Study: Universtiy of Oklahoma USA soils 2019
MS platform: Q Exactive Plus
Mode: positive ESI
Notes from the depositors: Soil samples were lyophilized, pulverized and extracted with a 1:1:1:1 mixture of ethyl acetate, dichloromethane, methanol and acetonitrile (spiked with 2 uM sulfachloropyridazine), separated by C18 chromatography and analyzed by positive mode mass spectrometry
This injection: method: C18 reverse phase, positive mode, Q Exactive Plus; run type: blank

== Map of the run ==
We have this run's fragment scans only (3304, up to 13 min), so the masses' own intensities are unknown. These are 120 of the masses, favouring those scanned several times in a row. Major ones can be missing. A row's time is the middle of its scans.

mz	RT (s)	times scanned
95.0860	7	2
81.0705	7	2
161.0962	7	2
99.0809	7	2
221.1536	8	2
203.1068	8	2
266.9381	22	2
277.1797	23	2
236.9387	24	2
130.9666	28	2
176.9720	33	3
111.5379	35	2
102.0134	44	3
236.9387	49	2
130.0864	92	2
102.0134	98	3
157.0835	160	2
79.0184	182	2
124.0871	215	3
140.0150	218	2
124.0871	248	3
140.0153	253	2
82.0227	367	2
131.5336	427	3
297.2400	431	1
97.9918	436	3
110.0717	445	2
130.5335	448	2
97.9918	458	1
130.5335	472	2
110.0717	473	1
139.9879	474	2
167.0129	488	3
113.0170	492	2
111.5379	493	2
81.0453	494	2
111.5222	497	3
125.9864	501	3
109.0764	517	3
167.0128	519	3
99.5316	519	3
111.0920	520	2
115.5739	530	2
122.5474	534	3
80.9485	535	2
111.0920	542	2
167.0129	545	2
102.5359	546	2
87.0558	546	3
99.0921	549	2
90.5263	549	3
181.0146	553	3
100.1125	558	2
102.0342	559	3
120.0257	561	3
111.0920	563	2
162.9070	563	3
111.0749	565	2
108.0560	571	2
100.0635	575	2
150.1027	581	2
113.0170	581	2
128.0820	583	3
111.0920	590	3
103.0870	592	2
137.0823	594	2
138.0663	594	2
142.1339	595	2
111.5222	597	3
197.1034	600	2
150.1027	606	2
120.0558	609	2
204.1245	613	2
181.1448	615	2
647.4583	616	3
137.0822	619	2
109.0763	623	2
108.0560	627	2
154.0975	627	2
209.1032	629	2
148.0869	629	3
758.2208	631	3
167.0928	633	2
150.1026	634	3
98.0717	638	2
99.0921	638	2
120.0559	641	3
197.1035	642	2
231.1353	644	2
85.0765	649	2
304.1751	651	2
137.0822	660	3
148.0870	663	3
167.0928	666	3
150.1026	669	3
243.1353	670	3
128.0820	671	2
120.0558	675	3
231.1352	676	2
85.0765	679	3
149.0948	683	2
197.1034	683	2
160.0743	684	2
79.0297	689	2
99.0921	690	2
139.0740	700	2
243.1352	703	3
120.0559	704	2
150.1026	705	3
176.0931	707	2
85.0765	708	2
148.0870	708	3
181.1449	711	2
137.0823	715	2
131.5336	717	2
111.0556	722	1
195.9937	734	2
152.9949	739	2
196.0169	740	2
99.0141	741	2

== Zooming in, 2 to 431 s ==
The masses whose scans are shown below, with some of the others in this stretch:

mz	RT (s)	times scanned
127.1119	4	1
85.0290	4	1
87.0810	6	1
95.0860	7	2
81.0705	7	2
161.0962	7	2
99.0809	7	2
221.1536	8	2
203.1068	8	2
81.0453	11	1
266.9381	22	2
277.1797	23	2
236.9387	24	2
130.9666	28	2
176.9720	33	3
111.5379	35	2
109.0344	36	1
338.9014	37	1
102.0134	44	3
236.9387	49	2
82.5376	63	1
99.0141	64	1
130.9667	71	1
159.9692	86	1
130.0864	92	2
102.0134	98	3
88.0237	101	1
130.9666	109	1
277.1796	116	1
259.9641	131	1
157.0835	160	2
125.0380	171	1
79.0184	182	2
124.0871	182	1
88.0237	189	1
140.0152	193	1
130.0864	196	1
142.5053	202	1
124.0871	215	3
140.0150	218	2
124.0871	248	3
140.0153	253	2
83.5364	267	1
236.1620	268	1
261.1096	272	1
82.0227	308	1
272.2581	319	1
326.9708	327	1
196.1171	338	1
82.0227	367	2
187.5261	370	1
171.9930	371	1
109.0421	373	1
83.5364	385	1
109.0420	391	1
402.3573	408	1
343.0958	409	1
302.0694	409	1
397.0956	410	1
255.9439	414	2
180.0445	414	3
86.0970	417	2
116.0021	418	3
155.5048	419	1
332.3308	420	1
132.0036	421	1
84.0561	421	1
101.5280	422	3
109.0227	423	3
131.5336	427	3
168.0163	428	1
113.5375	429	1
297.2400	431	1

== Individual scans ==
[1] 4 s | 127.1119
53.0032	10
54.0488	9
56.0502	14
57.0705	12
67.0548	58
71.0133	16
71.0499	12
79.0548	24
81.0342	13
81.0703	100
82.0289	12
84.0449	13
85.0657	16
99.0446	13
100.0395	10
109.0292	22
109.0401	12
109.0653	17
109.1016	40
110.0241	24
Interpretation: C8H15O+; most likely C8H14O as [M+H]+. No structure assigned.
Ranked candidates for C8H14O [M+H]+: Oct-1-en-3-one, C=CC(=O)CCCCC (0.34); 2-methylhept-4-enal, CCC=CCC(C)C=O (0.14); 5-Octenal, CCC=CCCCC=O (0.11); 6-methylhept-5-enal, CC(C)=CCCCC=O (0.06); 2,5-dimethylhex-4-enal, CC(C)=CCC(C)C=O (0.05); other (0.30)
Assigned peaks: 109.1016 C8H13+; 85.0657 C5H9O+; 81.0703 C6H9+; 79.0548 C6H7+; 71.0499 C4H7O+; 67.0548 C5H7+; 57.0705 C4H9+

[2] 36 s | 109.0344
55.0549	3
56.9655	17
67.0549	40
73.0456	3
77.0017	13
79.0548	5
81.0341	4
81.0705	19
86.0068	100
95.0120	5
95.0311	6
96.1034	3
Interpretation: Formula: undetermined. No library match.

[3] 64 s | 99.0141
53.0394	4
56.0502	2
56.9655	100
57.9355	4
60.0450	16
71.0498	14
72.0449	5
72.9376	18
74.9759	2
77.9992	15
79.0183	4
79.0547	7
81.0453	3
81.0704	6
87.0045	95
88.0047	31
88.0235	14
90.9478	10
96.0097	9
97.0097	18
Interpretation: Formula: undetermined. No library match.

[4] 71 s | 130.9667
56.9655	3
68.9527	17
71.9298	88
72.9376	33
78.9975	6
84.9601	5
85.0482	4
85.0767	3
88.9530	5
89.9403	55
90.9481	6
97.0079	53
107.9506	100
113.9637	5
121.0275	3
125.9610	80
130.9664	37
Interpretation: Likely inorganic or metal-containing ion.

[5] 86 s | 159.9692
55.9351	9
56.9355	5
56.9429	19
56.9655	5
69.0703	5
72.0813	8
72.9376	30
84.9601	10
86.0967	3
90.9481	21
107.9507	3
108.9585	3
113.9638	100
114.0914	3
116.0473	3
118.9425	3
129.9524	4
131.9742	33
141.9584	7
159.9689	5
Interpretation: Likely inorganic or metal-containing ion.

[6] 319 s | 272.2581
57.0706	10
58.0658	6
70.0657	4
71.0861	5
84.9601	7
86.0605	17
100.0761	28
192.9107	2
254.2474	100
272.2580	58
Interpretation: Ion formula C16H34NO2+; adduct and structure open.

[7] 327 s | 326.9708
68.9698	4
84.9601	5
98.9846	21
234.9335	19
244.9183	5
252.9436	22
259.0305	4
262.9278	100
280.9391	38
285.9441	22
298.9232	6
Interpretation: Likely inorganic or metal-containing ion.

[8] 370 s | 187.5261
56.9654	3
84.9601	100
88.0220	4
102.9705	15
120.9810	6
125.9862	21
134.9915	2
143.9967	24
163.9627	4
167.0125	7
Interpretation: Likely inorganic or metal-containing ion.

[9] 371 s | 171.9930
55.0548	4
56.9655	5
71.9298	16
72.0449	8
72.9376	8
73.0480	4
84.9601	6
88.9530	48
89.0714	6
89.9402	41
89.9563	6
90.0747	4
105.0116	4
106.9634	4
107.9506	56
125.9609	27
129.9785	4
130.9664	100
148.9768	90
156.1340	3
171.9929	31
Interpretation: Likely inorganic or metal-containing ion.

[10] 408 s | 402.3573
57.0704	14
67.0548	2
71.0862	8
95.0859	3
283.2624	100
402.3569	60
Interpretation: Ion formula C23H48NO4+; adduct and structure open.

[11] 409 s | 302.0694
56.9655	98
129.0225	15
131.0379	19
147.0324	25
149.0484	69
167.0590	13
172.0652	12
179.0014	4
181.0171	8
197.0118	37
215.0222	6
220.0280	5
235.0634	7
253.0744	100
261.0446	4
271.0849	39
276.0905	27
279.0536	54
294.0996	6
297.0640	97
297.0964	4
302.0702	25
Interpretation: Likely calcium adduct ion: CaC14H16NO4+.

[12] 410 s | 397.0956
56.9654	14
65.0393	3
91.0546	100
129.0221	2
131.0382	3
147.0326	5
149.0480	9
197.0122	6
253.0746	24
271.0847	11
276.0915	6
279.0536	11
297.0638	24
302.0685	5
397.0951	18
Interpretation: By mass alone: 91.0546 C7H7+. Possible markers: 91.0546 (benzyl or tropylium). Tentative formulas, best first: C20H18N2O5P+, score 0.22. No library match.

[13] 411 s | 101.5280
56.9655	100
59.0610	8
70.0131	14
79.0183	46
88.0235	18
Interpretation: Formula: undetermined. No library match.

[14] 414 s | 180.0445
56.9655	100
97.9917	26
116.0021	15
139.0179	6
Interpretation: Likely calcium adduct ion: CaC6H10N3O+.

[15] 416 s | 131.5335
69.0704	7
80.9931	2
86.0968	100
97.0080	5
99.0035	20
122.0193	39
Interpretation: Formula: undetermined. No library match.

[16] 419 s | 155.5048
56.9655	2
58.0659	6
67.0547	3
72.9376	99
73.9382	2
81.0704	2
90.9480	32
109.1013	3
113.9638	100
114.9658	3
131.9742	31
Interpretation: Likely inorganic or metal-containing ion.

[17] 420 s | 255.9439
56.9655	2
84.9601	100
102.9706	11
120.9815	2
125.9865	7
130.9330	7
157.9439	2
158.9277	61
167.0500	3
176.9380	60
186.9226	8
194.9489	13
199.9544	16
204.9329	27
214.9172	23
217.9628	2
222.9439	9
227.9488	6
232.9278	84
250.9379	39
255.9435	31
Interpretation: Likely inorganic or metal-containing ion.

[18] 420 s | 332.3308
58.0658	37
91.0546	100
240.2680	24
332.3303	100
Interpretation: [M]+ of C23H42N; probably Benzyl-dimethyl-tetradecylammonium, CCCCCCCCCCCCCC[N+](C)(C)Cc1ccccc1 or a near isomer. Likely class: Benzene and substituted derivatives.
Assigned peaks: 332.3303 C23H42N+ (precursor); 91.0546 C7H7+; 58.0658 C3H8N+

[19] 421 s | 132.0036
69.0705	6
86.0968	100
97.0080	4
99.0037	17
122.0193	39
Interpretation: Likely magnesium adduct ion: MgC4H5O2Na+.

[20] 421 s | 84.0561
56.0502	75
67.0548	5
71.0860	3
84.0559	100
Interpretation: Ion formula probably C3H6N3+. This scan alone may not settle the call.

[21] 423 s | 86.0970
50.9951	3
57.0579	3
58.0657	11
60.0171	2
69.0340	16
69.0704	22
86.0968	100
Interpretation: Losses from the precursor: NH3 to 69.0704, C2H4 to 58.0657. By mass alone: 69.0704 C5H9+, 58.0657 C3H8N+. Formula: undetermined. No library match.

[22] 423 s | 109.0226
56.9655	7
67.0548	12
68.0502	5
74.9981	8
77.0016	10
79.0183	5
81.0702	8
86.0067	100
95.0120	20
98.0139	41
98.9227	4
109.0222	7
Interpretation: Formula: undetermined. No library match.

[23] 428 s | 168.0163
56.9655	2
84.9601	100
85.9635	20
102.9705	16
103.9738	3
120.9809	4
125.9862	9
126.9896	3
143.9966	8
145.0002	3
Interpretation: Likely inorganic or metal-containing ion.

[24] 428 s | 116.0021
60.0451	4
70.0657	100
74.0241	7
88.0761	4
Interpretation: Formula: undetermined. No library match.

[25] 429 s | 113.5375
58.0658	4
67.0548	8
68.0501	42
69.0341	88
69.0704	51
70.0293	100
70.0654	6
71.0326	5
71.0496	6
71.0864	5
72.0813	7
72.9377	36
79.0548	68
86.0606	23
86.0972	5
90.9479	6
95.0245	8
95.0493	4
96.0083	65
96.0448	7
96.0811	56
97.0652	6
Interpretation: Formula: undetermined. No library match.

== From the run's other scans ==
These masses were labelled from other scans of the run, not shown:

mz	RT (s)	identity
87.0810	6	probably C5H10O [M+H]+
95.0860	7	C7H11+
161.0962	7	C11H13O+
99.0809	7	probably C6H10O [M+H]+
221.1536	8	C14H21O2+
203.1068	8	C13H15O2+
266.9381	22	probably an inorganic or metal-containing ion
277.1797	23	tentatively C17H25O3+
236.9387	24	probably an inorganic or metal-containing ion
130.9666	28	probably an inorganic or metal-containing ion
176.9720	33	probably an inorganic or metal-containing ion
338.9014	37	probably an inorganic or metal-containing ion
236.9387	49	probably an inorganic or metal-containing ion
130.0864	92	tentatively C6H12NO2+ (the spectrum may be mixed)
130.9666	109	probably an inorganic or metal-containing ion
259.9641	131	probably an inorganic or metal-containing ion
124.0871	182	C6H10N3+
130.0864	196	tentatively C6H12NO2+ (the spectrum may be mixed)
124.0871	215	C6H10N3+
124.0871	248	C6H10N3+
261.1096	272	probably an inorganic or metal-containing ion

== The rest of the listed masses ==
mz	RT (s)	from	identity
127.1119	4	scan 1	probably C8H14O [M+H]+
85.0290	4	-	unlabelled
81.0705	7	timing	probably [M+H-H2O]+ of the molecule that gives 99.0809 (C6H10O)
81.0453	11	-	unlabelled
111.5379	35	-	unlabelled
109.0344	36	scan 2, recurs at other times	unlabelled (perhaps background, or a peak's tail)
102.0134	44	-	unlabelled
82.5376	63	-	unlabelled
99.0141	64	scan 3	unlabelled
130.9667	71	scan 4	probably an inorganic or metal-containing ion
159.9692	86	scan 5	probably an inorganic or metal-containing ion
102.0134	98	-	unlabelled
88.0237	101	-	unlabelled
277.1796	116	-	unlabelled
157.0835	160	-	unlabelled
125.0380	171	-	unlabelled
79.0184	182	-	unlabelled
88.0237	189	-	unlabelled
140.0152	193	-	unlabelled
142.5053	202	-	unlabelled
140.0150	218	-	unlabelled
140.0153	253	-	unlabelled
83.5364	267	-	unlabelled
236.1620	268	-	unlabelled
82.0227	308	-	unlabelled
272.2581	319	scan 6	probably C16H34NO2+
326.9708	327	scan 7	probably an inorganic or metal-containing ion
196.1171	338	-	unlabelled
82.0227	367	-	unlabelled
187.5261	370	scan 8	probably an inorganic or metal-containing ion
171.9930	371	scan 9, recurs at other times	probably an inorganic or metal-containing ion (perhaps background, or a peak's tail)
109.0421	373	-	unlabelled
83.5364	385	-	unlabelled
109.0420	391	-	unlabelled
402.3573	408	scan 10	probably C23H48NO4+
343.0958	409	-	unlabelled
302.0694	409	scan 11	probably a calcium adduct ion
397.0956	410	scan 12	unlabelled
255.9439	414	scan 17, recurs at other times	probably an inorganic or metal-containing ion (perhaps background, or a peak's tail)
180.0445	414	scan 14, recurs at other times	probably a calcium adduct ion (perhaps background, or a peak's tail)
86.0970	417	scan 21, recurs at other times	unlabelled (perhaps background, or a peak's tail)
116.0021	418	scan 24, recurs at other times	unlabelled (perhaps background, or a peak's tail)
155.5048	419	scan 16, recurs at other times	probably an inorganic or metal-containing ion (perhaps background, or a peak's tail)
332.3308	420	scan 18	likely Benzyl-dimethyl-tetradecylammonium or an isomer, C23H42N [M]+, usually a lab contaminant
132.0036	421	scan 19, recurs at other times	probably a magnesium adduct ion (perhaps background, or a peak's tail)
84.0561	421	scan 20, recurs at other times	tentatively C3H6N3+ (perhaps background, or a peak's tail)
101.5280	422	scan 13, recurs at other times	unlabelled (perhaps background, or a peak's tail)
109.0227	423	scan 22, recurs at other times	unlabelled (perhaps background, or a peak's tail)
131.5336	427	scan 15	unlabelled
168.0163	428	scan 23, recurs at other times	probably an inorganic or metal-containing ion (perhaps background, or a peak's tail)
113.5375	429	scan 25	unlabelled
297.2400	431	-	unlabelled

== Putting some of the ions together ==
- At 7 s, 2 masses probably come from one molecule, C6H10O: 99.0809 [M+H]+ and 81.0705 [M+H-H2O]+.